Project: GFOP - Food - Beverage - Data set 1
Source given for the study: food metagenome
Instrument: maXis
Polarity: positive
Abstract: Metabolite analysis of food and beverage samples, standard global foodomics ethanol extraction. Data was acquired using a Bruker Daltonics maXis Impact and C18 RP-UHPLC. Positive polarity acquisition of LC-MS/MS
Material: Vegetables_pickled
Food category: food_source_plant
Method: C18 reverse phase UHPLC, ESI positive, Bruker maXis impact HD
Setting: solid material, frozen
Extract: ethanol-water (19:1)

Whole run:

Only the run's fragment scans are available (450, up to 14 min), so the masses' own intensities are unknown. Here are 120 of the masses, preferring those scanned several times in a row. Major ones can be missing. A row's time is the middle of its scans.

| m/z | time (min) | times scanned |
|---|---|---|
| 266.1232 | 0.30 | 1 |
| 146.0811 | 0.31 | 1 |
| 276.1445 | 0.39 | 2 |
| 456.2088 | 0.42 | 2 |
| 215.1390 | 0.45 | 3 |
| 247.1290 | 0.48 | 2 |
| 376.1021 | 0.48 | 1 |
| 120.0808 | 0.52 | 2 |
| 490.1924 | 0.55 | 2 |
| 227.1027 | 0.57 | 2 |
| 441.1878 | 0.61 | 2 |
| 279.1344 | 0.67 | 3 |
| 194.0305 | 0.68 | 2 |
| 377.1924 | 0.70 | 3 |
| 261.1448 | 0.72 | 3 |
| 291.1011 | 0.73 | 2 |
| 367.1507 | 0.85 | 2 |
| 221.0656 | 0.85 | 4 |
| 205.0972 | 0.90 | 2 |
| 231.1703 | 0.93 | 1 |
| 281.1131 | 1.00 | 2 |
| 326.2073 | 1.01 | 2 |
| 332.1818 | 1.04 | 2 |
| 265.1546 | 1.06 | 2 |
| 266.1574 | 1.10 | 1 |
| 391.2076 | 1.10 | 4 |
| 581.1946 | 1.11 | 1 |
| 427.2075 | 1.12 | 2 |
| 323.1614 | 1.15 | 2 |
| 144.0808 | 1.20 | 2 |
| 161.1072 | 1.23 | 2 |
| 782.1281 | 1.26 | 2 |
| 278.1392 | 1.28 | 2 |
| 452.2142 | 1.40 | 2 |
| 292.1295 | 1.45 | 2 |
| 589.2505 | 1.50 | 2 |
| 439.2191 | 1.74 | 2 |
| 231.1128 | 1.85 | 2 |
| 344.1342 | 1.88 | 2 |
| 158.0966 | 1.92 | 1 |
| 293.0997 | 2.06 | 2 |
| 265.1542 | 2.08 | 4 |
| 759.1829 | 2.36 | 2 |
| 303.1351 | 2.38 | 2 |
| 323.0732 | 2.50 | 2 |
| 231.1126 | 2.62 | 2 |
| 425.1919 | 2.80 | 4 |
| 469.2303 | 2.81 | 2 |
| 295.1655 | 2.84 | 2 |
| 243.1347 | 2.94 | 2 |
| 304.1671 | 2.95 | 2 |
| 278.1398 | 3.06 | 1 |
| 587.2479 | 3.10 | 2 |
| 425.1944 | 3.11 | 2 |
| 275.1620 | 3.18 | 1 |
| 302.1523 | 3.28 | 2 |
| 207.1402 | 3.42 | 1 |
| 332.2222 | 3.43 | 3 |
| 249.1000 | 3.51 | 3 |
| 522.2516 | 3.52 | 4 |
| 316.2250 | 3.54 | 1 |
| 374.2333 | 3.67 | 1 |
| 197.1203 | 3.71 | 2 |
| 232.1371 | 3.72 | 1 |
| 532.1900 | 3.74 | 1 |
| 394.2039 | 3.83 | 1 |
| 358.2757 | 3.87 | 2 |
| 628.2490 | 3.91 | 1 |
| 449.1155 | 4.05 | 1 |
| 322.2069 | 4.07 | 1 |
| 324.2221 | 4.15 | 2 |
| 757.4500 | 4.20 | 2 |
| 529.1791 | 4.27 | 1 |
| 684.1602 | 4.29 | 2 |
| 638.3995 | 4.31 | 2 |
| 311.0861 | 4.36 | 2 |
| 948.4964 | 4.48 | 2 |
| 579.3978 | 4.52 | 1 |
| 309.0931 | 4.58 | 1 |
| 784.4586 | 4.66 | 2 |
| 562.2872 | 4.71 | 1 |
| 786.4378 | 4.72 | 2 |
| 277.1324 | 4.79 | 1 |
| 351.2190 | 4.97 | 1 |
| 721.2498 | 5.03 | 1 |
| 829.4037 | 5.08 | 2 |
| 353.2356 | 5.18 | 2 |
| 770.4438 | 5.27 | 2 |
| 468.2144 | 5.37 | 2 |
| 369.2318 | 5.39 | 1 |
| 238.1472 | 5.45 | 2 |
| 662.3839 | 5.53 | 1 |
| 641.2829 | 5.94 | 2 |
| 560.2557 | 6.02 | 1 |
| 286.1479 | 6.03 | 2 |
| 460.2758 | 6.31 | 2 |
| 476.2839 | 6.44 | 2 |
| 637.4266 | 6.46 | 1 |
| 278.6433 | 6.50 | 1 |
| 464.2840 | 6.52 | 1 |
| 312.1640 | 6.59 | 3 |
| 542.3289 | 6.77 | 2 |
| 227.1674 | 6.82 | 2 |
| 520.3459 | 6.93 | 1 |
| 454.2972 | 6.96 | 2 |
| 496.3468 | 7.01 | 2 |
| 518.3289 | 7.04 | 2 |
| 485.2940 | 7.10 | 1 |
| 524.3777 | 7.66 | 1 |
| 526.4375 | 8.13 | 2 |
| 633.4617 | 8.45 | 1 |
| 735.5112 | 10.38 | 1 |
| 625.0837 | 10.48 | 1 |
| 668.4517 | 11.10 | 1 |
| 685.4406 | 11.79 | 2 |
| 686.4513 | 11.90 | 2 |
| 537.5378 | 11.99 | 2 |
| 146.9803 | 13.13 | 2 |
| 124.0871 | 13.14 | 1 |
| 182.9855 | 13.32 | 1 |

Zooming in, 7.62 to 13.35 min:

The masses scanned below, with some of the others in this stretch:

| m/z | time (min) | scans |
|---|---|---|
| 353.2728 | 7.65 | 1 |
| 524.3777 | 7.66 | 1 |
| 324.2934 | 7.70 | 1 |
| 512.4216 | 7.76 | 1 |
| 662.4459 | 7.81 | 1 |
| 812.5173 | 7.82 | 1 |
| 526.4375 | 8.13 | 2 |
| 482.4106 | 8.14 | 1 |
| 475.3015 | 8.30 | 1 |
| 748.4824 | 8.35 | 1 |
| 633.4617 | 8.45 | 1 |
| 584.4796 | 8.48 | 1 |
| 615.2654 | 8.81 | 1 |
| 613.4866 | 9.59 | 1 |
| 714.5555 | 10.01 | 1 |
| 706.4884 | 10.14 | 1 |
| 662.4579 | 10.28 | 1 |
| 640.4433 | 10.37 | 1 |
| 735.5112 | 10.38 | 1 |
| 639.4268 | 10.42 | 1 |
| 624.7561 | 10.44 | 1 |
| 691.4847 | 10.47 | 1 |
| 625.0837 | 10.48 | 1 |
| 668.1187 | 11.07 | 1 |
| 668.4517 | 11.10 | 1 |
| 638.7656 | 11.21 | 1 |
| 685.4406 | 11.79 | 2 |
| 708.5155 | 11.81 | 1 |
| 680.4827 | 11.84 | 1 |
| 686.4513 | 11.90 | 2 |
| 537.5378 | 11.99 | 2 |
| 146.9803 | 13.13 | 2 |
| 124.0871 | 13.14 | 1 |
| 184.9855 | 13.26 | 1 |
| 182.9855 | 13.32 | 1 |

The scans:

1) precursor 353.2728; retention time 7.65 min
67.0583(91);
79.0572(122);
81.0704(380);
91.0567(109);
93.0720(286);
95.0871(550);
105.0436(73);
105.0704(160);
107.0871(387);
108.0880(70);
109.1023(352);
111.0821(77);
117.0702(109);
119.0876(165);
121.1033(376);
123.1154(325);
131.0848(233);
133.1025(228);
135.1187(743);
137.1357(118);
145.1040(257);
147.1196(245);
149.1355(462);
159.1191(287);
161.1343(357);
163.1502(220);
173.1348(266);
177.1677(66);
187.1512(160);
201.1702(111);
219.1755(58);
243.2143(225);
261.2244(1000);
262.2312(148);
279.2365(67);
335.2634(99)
Small ions: 131.0848 C10H11+, 117.0702 C9H9+, 105.0704 C8H9+, 81.0704 C6H9+. Formula: undetermined. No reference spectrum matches.

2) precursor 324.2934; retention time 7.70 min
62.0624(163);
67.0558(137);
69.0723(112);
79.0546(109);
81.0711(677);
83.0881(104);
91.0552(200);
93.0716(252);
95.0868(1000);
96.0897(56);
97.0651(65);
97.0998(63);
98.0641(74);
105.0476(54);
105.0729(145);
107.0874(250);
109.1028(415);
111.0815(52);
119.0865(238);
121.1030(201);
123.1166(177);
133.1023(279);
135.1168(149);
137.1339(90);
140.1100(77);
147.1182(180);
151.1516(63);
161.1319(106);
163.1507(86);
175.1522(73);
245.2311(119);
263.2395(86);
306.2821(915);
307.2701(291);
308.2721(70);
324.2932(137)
Precursor loses H2O to 306.2821. Small ions: 123.1166 C9H15+, 119.0865 C9H11+, 97.0651 C6H9O+, 91.0552 C7H7+, 79.0546 C6H7+. Possible markers: 91.0552 (benzyl or tropylium). Formula: undetermined. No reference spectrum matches.

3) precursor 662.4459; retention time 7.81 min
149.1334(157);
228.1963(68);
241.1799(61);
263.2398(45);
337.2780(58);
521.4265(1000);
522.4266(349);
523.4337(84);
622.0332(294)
Precursor loses C2H8NO4P to 521.4265. Small ions: 149.1334 C11H17+. Candidate ion formulas, none certain: C34H64NO11+ 0.11. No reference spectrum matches.

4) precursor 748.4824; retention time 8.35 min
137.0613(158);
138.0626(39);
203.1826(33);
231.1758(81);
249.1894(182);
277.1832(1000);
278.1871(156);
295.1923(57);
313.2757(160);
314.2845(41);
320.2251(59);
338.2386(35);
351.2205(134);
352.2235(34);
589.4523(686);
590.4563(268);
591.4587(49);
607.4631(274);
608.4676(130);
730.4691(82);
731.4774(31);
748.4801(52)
Ion formula probably C38H71NO11P+.
Peaks: 748.4801 = C38H71NO11P+ (precursor) | 730.4691 = C38H69NO10P+ (loss of H2O) | 351.2205 = C23H29NO2+• | 314.2845 = C22H36N+ | 313.2757 = C19H37O3+ | 277.1832 = C20H23N+•

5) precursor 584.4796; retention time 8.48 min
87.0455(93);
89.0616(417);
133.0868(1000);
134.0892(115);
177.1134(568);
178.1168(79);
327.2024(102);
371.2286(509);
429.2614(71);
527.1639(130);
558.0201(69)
Ion formula probably C36H67KNO2+. This ion alone may not settle the call. Some main peaks are unassigned, so the spectrum may be mixed.

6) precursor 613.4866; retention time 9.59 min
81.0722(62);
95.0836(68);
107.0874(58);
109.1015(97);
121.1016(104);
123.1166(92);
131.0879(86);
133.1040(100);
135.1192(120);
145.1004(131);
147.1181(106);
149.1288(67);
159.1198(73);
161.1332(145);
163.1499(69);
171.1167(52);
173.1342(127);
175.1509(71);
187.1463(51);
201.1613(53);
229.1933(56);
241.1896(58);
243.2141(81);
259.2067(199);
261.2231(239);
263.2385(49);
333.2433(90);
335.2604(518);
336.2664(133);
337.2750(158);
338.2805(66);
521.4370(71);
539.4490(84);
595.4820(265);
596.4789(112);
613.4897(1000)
Small ions: 171.1167 C13H15+, 161.1332 C12H17+, 145.1004 C11H13+, 123.1166 C9H15+, 121.1016 C9H13+, 109.1015 C8H13+. Formula: undetermined. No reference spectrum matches.

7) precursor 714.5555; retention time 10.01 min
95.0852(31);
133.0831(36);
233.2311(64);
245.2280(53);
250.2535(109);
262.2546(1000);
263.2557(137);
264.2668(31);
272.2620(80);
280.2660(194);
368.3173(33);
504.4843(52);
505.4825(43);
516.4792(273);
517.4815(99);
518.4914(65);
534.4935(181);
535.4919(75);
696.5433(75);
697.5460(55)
A weak lead: HexCer 34:2;O3, C40H75NO9, [M+H]+.
Peaks: 696.5433 = C40H74NO8+ (loss of H2O) | 518.4914 = C34H64NO2+ | 516.4792 = C34H62NO2+ | 262.2546 = C18H32N+ | 250.2535 = C17H32N+

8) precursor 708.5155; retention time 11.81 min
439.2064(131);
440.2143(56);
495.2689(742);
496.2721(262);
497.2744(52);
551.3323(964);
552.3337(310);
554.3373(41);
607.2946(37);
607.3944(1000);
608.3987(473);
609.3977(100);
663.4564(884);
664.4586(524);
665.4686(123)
Precursor loses C2H7N to 663.4564. Candidate ion formulas, none certain: C51H66NO+ 0.16. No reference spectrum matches.

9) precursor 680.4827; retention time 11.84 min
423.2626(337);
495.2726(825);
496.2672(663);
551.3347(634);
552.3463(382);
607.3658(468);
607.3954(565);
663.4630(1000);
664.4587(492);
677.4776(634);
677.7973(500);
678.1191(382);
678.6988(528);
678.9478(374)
Ion formula probably C42H67NO4P+. This scan alone may not settle the call. Some main peaks are unassigned, so the spectrum may be mixed.

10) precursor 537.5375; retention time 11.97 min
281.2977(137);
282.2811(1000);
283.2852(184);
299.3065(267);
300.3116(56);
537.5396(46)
Ion formula probably C34H69N2O2+. This scan alone may not settle the call.

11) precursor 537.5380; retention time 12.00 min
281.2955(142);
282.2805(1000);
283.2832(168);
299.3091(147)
Tentatively N-[2-(hexadecanoylamino)ethyl]hexadecanamide, CCCCCCCCCCCCCCCC(=O)NCCNC(=O)CCCCCCCCCCCCCCC or a related isomer (C34H68N2O2, [M+H]+). Likely class: Fatty Acyls.
Peaks: 282.2805 = C18H36NO+ | 281.2955 = C18H37N2+

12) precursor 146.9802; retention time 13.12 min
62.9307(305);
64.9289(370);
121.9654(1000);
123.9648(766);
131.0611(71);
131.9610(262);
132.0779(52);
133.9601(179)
Reads as inorganic or metal-containing ion.

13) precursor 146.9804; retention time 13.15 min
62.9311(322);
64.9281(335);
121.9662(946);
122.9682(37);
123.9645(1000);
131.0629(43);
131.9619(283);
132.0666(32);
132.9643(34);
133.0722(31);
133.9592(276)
Reads as inorganic or metal-containing ion.

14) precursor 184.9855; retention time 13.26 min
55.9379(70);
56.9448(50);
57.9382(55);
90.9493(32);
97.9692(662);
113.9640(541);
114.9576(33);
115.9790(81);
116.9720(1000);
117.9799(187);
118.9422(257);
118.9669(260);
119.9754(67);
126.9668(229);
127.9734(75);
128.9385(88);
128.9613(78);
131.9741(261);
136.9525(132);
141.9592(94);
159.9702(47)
Reads as inorganic or metal-containing ion. This scan alone may not settle the call.

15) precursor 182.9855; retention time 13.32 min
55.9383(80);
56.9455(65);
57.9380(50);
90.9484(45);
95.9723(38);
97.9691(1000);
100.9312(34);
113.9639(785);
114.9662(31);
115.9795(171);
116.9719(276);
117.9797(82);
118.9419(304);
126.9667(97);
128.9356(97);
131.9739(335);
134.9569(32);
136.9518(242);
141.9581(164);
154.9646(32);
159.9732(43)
Reads as inorganic or metal-containing ion.

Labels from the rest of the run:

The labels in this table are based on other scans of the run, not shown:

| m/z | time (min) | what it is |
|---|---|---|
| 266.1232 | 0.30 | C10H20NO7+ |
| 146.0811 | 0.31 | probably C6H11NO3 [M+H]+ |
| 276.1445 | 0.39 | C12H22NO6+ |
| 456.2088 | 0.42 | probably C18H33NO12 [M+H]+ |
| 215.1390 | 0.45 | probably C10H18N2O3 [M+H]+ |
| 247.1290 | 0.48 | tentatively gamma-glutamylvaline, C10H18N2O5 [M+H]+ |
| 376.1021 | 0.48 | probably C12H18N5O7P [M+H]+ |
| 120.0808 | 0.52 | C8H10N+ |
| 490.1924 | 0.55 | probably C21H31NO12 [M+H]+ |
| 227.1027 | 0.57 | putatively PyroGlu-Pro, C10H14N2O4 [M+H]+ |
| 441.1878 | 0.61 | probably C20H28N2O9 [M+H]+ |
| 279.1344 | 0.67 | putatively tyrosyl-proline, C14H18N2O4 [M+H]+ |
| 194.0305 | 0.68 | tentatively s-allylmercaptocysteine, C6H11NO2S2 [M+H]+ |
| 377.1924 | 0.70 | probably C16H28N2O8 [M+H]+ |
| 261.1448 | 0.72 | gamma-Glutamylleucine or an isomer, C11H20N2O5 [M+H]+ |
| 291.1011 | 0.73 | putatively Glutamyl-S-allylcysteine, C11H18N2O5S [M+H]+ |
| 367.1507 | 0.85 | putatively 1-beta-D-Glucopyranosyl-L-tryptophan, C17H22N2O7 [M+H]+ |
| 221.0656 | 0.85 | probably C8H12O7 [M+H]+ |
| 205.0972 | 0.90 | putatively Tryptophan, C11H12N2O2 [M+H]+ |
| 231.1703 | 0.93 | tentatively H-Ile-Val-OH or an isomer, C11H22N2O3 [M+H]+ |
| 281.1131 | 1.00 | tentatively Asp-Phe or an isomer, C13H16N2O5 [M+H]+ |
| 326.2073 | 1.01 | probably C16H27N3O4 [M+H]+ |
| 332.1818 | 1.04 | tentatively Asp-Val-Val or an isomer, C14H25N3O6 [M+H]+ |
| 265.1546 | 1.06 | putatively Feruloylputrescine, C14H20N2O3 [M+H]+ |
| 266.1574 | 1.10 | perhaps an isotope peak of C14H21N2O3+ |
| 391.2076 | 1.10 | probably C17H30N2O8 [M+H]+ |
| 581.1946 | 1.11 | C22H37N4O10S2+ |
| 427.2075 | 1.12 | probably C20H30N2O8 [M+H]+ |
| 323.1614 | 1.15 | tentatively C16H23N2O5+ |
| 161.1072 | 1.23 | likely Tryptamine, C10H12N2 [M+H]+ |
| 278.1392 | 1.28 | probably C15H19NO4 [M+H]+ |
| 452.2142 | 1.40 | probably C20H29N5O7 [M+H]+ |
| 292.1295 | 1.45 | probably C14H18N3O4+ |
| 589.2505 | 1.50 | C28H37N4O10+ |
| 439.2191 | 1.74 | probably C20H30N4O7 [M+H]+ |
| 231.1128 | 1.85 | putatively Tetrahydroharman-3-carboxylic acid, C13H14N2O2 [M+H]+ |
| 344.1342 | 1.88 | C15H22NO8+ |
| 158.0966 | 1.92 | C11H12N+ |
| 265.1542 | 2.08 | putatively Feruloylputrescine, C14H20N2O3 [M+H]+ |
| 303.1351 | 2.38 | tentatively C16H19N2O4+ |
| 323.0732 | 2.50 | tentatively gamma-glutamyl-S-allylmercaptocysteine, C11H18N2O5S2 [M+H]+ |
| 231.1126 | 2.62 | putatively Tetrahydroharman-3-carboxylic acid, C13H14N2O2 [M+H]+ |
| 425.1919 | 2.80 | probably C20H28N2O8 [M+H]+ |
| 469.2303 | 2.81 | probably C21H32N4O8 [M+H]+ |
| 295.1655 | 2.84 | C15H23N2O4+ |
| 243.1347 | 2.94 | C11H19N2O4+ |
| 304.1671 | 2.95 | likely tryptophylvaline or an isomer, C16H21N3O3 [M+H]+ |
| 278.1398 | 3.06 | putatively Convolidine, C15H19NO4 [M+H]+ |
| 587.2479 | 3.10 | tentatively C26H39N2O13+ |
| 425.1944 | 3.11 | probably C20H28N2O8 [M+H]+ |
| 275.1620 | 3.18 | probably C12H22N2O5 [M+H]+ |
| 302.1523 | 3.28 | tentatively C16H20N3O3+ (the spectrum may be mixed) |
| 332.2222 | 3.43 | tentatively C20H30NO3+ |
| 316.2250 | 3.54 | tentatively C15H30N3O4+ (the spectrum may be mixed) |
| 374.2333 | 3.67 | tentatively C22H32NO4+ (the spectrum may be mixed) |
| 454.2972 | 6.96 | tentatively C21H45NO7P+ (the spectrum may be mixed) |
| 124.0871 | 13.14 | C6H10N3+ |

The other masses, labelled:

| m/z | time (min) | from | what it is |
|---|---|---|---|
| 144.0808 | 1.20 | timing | probably [M+H-NH3]+ of the molecule that gives 161.1072 (likely Tryptamine) |
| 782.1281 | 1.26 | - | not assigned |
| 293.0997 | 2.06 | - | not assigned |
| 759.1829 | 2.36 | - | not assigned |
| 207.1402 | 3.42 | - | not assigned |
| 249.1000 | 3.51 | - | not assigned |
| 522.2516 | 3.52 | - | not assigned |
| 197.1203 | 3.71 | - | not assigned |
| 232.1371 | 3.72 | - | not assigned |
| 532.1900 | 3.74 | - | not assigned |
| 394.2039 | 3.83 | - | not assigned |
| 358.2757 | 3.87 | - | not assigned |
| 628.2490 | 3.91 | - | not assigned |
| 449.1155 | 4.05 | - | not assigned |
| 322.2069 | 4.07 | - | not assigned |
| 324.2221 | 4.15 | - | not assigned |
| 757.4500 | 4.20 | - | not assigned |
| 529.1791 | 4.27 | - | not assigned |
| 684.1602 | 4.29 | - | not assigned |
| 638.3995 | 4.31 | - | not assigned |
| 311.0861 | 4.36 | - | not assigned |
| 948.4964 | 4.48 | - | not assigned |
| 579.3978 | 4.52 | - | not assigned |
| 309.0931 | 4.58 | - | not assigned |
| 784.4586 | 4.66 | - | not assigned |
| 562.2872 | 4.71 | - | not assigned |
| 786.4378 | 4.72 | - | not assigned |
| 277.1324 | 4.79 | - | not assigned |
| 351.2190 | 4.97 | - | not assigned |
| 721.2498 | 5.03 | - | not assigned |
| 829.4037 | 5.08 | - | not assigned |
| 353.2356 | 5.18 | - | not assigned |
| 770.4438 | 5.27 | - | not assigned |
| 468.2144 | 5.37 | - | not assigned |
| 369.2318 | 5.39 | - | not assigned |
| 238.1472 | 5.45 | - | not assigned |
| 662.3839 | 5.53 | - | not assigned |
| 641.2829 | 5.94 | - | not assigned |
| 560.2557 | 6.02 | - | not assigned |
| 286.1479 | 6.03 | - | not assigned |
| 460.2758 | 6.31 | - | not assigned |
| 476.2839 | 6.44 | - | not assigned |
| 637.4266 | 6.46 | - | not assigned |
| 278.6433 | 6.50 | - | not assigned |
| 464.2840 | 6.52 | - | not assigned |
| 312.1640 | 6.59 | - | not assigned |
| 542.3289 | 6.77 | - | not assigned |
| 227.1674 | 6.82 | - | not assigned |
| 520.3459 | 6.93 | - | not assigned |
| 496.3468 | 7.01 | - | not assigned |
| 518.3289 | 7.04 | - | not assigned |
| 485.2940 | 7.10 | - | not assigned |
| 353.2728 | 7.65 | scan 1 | not assigned |
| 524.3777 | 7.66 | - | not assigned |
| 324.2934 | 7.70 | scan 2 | not assigned |
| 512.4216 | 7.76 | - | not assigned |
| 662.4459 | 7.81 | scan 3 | not assigned |
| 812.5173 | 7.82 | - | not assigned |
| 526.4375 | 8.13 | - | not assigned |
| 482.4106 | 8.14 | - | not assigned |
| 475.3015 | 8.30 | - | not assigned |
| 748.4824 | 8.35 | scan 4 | tentatively C38H71NO11P+ |
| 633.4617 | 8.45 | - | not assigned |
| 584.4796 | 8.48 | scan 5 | tentatively C36H67KNO2+ (the spectrum may be mixed) |
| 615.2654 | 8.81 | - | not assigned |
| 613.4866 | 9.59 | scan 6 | not assigned |
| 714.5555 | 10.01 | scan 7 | tentatively HexCer 34:2;O3, C40H75NO9 [M+H]+ |
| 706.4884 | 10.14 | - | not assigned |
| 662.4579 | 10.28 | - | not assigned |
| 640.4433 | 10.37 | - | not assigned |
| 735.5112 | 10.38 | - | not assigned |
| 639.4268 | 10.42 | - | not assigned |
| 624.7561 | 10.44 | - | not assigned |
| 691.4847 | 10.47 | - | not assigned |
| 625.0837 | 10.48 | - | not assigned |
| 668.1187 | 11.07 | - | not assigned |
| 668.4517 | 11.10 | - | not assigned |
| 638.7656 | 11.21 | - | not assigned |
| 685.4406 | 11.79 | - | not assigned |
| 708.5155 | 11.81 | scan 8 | not assigned |
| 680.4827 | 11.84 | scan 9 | tentatively C42H67NO4P+ (the spectrum may be mixed) |
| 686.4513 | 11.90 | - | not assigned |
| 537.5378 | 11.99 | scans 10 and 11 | tentatively N-[2-(hexadecanoylamino)ethyl]hexadecanamide or an isomer, C34H68N2O2 [M+H]+, usually a lab contaminant |
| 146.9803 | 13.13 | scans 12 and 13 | probably an inorganic or metal-containing ion |
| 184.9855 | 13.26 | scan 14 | probably an inorganic or metal-containing ion |
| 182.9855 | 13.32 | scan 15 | probably an inorganic or metal-containing ion |

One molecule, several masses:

- At 1.23 min, 2 masses probably come from one molecule, likely Tryptamine (C10H12N2): 161.1072 [M+H]+ and 144.0808 [M+H-NH3]+.